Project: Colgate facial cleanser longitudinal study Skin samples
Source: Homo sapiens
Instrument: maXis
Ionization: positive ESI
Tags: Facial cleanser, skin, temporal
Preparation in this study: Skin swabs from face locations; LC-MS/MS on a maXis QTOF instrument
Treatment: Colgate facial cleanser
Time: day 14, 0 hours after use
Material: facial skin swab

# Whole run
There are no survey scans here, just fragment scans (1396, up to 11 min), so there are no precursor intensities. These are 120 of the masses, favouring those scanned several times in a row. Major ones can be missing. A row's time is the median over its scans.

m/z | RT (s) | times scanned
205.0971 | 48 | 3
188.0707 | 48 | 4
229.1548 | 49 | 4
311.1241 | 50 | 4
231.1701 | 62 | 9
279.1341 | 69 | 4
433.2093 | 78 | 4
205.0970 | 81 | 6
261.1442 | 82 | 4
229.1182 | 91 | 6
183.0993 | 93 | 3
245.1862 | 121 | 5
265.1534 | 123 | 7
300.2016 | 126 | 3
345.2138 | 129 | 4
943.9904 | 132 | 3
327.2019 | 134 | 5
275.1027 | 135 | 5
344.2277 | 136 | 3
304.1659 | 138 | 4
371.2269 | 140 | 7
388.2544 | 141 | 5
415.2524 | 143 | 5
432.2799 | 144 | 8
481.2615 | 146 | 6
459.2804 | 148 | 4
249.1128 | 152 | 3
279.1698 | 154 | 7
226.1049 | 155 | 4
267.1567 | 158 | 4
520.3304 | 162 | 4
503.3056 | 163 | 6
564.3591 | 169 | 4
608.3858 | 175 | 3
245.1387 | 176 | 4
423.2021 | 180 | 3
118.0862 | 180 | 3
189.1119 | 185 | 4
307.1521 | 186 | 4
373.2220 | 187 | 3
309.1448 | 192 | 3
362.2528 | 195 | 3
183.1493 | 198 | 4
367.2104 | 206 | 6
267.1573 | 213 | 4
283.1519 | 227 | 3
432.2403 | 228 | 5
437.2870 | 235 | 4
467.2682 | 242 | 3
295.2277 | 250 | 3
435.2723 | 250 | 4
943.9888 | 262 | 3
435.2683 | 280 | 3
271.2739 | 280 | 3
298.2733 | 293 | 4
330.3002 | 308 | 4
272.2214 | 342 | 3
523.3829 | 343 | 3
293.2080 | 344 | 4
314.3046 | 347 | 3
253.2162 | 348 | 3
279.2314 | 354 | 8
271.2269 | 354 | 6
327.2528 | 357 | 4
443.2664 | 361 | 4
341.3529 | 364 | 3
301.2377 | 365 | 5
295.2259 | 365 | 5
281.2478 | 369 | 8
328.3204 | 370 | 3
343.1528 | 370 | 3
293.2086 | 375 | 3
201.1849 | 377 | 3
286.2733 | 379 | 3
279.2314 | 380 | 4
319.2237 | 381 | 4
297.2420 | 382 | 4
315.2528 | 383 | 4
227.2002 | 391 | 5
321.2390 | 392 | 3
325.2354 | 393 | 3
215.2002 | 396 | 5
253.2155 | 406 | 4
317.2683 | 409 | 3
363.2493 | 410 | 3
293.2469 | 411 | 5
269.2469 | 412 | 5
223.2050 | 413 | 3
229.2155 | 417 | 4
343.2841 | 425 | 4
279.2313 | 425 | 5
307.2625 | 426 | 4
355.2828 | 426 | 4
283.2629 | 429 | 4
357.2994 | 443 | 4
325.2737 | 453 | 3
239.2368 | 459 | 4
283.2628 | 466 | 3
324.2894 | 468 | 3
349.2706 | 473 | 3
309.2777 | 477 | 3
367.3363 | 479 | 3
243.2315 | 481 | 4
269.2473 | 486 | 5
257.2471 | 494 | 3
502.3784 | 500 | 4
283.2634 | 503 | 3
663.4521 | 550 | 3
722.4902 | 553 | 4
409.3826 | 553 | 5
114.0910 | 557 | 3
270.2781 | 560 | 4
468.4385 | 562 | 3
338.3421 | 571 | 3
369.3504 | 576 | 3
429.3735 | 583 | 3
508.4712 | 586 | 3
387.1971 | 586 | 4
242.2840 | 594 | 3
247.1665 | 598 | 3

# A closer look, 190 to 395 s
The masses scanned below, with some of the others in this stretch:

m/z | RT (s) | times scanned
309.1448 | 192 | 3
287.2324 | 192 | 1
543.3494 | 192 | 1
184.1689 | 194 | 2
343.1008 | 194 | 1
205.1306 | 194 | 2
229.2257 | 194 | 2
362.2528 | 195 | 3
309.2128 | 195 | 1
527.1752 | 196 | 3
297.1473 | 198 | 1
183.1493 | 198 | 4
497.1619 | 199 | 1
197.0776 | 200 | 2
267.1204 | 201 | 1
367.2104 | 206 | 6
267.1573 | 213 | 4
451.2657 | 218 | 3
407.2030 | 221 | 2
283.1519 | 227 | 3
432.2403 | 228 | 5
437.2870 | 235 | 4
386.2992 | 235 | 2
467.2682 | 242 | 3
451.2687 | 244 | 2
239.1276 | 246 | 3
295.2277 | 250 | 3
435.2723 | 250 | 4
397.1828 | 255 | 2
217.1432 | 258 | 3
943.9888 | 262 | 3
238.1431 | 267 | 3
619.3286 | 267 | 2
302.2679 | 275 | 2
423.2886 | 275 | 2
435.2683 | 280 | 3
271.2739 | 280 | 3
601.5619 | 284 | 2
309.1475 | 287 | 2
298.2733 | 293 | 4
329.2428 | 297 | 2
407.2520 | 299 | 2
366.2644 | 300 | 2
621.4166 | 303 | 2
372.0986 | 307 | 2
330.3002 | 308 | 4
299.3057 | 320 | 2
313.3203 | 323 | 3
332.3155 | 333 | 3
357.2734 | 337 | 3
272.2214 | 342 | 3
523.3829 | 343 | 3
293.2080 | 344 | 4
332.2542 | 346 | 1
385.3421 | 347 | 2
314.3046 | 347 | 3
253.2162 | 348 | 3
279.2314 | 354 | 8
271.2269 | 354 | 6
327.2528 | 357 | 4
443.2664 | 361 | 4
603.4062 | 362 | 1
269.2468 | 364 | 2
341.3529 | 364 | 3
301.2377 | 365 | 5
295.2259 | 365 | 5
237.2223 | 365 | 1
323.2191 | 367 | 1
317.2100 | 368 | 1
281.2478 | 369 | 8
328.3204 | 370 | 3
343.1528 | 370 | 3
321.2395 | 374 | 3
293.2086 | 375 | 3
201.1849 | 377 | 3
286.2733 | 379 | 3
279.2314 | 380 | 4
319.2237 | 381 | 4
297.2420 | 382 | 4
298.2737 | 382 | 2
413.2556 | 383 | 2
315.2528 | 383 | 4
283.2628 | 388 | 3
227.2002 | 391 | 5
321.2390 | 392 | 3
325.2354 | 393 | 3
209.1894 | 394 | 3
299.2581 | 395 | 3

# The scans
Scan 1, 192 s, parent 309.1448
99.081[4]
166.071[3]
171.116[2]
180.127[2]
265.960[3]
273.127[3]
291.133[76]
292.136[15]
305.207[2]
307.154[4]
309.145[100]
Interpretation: C15H21N2O5+; most likely C15H20N2O5 as [M+H]+. No structure assigned. Confidence 0.80.
Peaks:
  99.081 C6H11O+
  291.133 C15H19N2O4+ (loss of H2O)
  309.145 C15H21N2O5+ (precursor)

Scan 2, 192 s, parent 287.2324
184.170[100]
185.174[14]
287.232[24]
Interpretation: [M+H]+ of C15H30N2O3, probably carboxymethyl-dimethyl-[3-(octanoylamino)propyl]azanium, CCCCCCCC(=O)NCCC[N+](C)(C)CC(=O)[O-]. Confidence 0.80.
Peaks:
  184.170 C11H22NO+ (*CCCNC(=O)CCCCCCC)
  287.232 C15H31N2O3+ (precursor)
Ranked candidates for C15H30N2O3 [M+H]+:
  carboxymethyl-dimethyl-[3-(octanoylamino)propyl]azanium, CCCCCCCC(=O)NCCC[N+](C)(C)CC(=O)[O-], p=0.80
  not listed, p=0.20

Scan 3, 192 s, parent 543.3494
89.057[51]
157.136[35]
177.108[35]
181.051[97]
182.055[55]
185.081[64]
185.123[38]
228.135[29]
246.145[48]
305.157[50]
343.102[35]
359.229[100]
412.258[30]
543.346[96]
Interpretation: Tentative composition C25H47N6O7+. A better scan would help confirm this. Confidence 0.80.
Peaks:
  246.145 C10H20N3O4+
  359.229 C16H31N4O5+
  543.346 C25H47N6O7+ (precursor)

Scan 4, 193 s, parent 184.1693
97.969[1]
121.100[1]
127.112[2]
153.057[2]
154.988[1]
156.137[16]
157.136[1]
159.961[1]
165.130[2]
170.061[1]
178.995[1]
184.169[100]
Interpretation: C11H22NO+; most likely C11H21NO as [M+H]+. No structure assigned. A better scan would help confirm this. Confidence 0.80.
Peaks:
  121.100 C9H13+
  127.112 C8H15O+ (loss of C3H7N)
  156.137 C9H18NO+ (loss of C2H4)
  184.169 C11H22NO+ (precursor)
Ranked candidates for C11H21NO [M+H]+:
  N-cyclopropyloctanamide, CCCCCCCC(=O)NC1CC1, p=0.11
  not listed, p=0.89

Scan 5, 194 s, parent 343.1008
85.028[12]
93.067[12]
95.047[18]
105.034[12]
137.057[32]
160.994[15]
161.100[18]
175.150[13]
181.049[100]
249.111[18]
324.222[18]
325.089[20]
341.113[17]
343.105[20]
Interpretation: C15H19O9+; most likely C15H18O9 as [M+H]+. No structure assigned.

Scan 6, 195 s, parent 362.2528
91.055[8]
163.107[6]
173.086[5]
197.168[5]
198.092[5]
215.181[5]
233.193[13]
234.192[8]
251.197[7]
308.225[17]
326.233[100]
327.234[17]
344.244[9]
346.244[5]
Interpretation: Tentative composition C18H36NO6+. Confidence 0.66.
Peaks:
  91.055 C7H7+
  326.233 C18H32NO4+ (loss of 2 H2O)
  344.244 C18H34NO5+ (loss of H2O)

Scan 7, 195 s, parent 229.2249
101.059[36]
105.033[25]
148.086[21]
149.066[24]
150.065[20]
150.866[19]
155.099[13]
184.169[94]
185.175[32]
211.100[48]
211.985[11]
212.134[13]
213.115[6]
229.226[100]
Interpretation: Tentative composition C13H29N2O+. A better scan would help confirm this.

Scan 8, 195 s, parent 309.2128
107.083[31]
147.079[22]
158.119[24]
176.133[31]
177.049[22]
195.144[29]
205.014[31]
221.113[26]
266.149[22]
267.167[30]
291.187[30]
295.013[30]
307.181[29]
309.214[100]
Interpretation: Comes out with scan 2, and together they fit one molecule, C15H30N2O3, as [M+H]+ there and [M+Na]+ here. So this ion is probably C15H30N2NaO3+.

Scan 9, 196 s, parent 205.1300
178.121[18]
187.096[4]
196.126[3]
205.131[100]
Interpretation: Tentative composition C10H18N2NaO+. A better scan would help confirm this. Confidence 0.80.
Peaks:
  178.121 C9H17NNaO+ (loss of HCN)
  205.131 C10H18N2NaO+ (precursor)

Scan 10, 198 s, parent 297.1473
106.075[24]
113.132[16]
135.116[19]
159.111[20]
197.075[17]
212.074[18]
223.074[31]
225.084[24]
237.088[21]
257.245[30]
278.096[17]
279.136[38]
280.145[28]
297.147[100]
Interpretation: Composition C19H21O3+; not identified further. A better scan would help confirm this. Some main peaks are unassigned, so the spectrum may be mixed.

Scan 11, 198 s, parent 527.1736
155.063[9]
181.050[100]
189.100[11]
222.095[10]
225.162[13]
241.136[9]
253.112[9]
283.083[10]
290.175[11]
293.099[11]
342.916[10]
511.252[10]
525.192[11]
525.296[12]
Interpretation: C24H31O13+; most likely C24H30O13 as [M+H]+. No structure assigned. A better scan would help confirm this. Confidence 0.79.
Peaks:
  181.050 C9H9O4+
  225.162 C17H21+
Ranked candidates for C24H30O13 [M+H]+:
  COc1cc(C(=O)OCC2OC(Oc3cc(OC)c(OC)c(OC)c3)C(O)C(O)C2O)cc(OC)c1O, p=0.16
  not listed, p=0.84

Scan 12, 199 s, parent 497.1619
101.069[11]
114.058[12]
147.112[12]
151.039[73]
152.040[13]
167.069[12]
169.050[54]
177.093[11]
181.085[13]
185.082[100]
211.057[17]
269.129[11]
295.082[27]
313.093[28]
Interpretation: Tentative composition C23H29O12+. Confidence 0.67.
Peaks:
  151.039 C8H7O3+
  167.069 C9H11O3+
  169.050 C8H9O4+
  181.085 C10H13O3+
  295.082 C14H15O7+
  313.093 C14H17O8+

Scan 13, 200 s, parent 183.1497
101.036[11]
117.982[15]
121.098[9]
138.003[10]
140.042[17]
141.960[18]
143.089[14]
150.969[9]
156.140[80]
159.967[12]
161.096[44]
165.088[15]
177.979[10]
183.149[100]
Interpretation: Composition C10H19N2O+; not identified further. A better scan would help confirm this. Some main peaks are unassigned, so the spectrum may be mixed.

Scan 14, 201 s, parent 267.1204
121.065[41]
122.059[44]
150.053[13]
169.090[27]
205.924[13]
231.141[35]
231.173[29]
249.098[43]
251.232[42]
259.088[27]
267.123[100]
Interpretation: Tentative composition C12H20NaO5+. This ion alone may not settle the call.

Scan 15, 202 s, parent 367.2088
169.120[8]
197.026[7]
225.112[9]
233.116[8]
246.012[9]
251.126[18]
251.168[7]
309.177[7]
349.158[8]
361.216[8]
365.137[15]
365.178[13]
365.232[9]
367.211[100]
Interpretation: Tentative composition C18H32NaO6+. A better scan would help confirm this.

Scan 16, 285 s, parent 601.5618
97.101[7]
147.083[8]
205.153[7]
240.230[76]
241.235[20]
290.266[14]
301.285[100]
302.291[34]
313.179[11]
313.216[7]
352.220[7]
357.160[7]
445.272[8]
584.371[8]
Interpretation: C34H73N4O4+; most likely C17H36N2O2 as [2M+H]+. No structure assigned. This ion alone may not settle the call. Confidence 0.76.
Peaks:
  97.101 C7H13+
  205.153 C9H21N2O3+
  301.285 C17H37N2O2+
  313.216 C21H29O2+

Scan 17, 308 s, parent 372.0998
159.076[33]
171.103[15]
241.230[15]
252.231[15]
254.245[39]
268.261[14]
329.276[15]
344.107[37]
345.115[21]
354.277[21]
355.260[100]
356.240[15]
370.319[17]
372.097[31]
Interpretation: Precursor loses CO to 344.107. No formula scored well. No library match.

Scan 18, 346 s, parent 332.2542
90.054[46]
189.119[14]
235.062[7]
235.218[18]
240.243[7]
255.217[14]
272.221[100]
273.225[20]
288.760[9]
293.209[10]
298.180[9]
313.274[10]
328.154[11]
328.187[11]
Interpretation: By mass alone: 90.054 C3H8NO2+. Tentative formulas, best first: C16H34N3O4+, score 0.13. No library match.

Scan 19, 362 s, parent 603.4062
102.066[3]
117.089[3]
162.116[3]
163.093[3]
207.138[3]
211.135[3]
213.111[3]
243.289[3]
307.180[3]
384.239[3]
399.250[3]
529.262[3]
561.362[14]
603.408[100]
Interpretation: Tentative composition C32H59O10+. A better scan would help confirm this.

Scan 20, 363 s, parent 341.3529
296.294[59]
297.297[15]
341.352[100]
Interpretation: C21H45N2O+; most likely C21H44N2O as [M+H]+. No structure assigned. Confidence 0.91. Likely class: Fatty Acyls. A better scan would help confirm this.
Peaks:
  296.294 C19H38NO+ (loss of C2H7N)
  341.352 C21H45N2O+ (precursor)
Ranked candidates for C21H44N2O [M+H]+:
  N-[3-(dimethylamino)propyl]hexadecanamide, CCCCCCCCCCCCCCCC(=O)NCCCN(C)C, p=0.40
  N-[2-(dimethylamino)ethyl]heptadecanamide, CCCCCCCCCCCCCCCCC(=O)NCCN(C)C, p=0.05
  not listed, p=0.55

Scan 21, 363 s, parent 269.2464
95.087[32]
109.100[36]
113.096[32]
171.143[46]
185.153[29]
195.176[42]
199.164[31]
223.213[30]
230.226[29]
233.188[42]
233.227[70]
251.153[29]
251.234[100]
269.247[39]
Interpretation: Tentative composition C17H33O2+. A better scan would help confirm this.

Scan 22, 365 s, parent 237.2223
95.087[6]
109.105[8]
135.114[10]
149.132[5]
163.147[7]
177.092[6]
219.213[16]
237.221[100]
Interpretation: C16H29O+; most likely C16H28O as [M+H]+. No structure assigned.

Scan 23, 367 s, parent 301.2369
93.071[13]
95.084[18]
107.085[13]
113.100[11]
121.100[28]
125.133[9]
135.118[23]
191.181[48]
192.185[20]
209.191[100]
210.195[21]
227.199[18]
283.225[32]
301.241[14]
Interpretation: Composition C17H33O4+; not identified further. A better scan would help confirm this. Confidence 0.95.
Peaks:
  95.084 C7H11+
  107.085 C8H11+
  121.100 C9H13+
  125.133 C9H17+
  209.191 C14H25O+ (loss of C3H8O3)
  227.199 C14H27O2+ (loss of C3H6O2)
  283.225 C17H31O3+ (loss of H2O)

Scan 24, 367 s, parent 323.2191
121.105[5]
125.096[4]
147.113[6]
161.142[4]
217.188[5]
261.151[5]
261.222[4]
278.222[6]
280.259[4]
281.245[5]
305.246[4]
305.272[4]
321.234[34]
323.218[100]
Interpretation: Tentative composition C19H31O4+. A better scan would help confirm this.

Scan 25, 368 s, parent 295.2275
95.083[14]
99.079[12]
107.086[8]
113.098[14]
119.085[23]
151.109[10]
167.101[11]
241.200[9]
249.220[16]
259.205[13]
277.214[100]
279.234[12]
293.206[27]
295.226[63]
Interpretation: C18H31O3+; most likely C18H30O3 as [M+H]+. No structure assigned. Confidence 0.90. Likely class: Fatty Acyls.
Peaks:
  107.086 C8H11+
  119.085 C9H11+
  249.220 C17H29O+ (loss of CH2O2)
  259.205 C18H27O+ (loss of 2 H2O)
  277.214 C18H29O2+ (loss of H2O)
  295.226 C18H31O3+ (precursor)

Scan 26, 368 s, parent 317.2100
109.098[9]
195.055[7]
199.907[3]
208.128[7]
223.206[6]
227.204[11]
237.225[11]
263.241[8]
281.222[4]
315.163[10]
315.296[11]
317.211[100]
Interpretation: Comes out with scan 25, and together they fit one molecule, C18H30O3, as [M+H]+ there and [M+Na]+ here. Without that clue: Tentative composition C20H29O3+. A better scan would help confirm this.

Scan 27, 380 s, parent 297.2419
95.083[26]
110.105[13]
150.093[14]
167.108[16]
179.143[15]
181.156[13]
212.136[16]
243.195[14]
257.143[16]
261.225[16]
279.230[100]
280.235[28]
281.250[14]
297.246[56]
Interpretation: Precursor loses H2O to 279.230. Tentative formulas, best first: C18H33O3+, score 0.87. If right, neutral C18H32O3, [M+H]+. If C18H33O3+: fragments: 279.230 C18H31O2+, 243.195 C14H27O3+, 179.143 C12H19O+, 167.108 C10H15O2+. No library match.

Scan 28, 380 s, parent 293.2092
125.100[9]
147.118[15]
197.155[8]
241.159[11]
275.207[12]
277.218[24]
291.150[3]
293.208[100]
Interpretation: Composition C16H30NaO3+; not identified further. This ion alone may not settle the call.

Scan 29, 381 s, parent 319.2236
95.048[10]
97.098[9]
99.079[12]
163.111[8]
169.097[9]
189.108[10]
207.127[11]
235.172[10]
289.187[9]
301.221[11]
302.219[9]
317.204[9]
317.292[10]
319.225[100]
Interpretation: Tentative composition C20H31O3+. A better scan would help confirm this.

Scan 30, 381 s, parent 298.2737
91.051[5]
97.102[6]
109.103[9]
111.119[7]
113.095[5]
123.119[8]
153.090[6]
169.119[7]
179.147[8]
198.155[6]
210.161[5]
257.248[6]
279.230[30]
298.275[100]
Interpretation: Tentative composition C18H36NO2+.

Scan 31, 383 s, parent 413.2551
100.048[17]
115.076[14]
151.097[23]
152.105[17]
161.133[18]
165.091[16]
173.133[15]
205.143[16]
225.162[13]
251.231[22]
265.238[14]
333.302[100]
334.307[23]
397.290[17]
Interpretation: Tentative composition C19H41O7S+. A better scan would help confirm this.

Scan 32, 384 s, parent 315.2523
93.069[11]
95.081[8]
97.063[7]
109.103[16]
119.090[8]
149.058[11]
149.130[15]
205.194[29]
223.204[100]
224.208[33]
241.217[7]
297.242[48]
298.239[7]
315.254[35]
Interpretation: Tentatively the lipid MG 15:1 (C18H34O4, [M+H]+). Confidence 0.56.
Peaks:
  93.069 C7H9+
  205.194 C15H25+
  223.204 C15H27O+ (loss of C3H8O3)
  241.217 C15H29O2+ (loss of C3H6O2)
  297.242 C18H33O3+ (loss of H2O)
  315.254 C18H35O4+ (precursor)

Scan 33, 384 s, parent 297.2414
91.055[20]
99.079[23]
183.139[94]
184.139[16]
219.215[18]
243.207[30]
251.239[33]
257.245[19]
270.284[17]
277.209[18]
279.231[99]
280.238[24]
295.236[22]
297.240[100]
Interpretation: Elutes with scan 32, and the two masses fit one molecule, C18H34O4, as [M+H]+ there and [M+H-H2O]+ here. The ion is then C18H33O3+.

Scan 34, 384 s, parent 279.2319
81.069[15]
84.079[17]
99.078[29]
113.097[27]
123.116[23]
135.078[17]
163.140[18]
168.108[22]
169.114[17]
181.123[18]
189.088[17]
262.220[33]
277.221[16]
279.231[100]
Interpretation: By mass alone: 113.097 C7H13O+. No formula scored well. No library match.

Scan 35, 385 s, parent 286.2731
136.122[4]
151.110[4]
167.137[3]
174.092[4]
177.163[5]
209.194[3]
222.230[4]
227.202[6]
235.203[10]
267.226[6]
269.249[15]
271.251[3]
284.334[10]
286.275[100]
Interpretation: Tentative composition C17H36NO2+.

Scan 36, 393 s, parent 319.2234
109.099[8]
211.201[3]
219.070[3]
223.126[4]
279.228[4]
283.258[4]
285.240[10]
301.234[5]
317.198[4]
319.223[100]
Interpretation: Tentative composition C20H31O3+. A better scan would help confirm this.

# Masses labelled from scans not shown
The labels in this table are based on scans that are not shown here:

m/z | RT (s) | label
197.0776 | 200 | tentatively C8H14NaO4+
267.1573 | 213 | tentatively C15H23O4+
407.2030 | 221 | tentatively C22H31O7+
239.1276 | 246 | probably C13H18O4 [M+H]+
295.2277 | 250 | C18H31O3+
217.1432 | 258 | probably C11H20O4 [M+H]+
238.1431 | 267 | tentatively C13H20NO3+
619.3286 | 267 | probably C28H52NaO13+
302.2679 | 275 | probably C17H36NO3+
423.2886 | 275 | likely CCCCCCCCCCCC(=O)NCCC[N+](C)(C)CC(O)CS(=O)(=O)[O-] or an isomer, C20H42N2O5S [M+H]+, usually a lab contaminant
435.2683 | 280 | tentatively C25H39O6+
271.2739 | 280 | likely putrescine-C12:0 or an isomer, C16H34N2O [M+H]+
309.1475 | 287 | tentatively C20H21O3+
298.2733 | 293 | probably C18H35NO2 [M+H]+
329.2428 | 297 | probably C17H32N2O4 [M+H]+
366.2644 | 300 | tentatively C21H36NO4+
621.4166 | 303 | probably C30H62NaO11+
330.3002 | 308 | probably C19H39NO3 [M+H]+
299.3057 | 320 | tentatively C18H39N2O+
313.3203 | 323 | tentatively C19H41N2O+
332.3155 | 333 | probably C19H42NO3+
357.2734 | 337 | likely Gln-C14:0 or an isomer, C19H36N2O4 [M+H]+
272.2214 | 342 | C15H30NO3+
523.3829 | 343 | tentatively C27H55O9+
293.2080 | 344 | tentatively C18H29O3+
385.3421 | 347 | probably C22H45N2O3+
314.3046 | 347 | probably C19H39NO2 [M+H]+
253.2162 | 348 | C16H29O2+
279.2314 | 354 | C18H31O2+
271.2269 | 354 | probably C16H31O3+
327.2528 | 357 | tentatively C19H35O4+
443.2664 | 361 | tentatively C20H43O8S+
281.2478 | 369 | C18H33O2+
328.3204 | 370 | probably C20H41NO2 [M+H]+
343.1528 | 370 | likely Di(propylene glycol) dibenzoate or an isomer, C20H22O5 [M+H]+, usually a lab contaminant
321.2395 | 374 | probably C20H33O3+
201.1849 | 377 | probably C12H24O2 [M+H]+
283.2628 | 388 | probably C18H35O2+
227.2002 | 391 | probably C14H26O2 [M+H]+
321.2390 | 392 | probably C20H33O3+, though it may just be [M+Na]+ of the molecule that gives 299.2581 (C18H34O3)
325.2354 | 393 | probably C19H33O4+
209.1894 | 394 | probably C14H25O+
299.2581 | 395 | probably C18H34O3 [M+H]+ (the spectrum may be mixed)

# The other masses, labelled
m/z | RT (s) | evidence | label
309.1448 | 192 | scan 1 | probably C15H20N2O5 [M+H]+
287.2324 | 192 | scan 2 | likely carboxymethyl-dimethyl-[3-(octanoylamino)propyl]azanium, C15H30N2O3 [M+H]+, usually a lab contaminant
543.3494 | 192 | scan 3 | tentatively C25H47N6O7+
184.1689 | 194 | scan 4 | probably C11H21NO [M+H]+
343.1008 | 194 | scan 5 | probably C15H18O9 [M+H]+
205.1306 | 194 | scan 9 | tentatively C10H18N2NaO+
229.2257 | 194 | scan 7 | tentatively C13H29N2O+
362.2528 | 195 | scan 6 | tentatively C18H36NO6+
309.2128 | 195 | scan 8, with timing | probably [M+Na]+ of the molecule that gives 287.2324 (C15H30N2O3), usually a lab contaminant
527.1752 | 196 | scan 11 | probably C24H30O13 [M+H]+
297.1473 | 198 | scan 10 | probably C19H21O3+ (the spectrum may be mixed)
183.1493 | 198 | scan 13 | probably C10H19N2O+ (the spectrum may be mixed)
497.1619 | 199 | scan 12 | tentatively C23H29O12+
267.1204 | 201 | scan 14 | tentatively C12H20NaO5+
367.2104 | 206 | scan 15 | tentatively C18H32NaO6+
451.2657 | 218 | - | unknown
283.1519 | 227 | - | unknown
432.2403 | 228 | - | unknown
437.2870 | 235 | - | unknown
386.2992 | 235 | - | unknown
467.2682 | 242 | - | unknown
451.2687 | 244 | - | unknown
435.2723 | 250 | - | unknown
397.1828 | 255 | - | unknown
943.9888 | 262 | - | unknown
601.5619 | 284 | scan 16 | probably C17H36N2O2 [2M+H]+
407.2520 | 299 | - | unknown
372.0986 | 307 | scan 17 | unknown
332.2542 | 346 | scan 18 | unknown
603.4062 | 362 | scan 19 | tentatively C32H59O10+
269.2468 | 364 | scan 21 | tentatively C17H33O2+
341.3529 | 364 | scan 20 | probably C21H44N2O [M+H]+
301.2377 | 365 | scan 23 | probably C17H33O4+
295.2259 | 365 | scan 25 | probably C18H30O3 [M+H]+
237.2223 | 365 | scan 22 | probably C16H28O [M+H]+
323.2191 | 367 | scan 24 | tentatively C19H31O4+
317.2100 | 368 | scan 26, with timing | tentatively C20H29O3+, though it may just be [M+Na]+ of the molecule that gives 295.2259 (C18H30O3)
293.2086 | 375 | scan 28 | probably C16H30NaO3+
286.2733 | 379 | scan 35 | tentatively C17H36NO2+
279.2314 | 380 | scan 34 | unknown
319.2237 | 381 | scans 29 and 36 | tentatively C20H31O3+
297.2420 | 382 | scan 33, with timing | probably [M+H-H2O]+ of the molecule that gives 315.2528 (tentatively MG 15:1)
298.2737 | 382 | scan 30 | tentatively C18H36NO2+
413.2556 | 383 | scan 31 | tentatively C19H41O7S+
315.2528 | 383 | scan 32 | tentatively MG 15:1, C18H34O4 [M+H]+

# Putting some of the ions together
- At 192 s, 2 masses probably come from one molecule, likely carboxymethyl-dimethyl-[3-(octanoylamino)propyl]azanium (C15H30N2O3), usually a lab contaminant: 287.2324 [M+H]+ and 309.2128 [M+Na]+.
- At 383 s, 2 masses probably come from one molecule, tentatively MG 15:1 (C18H34O4): 315.2528 [M+H]+ and 297.2420 [M+H-H2O]+.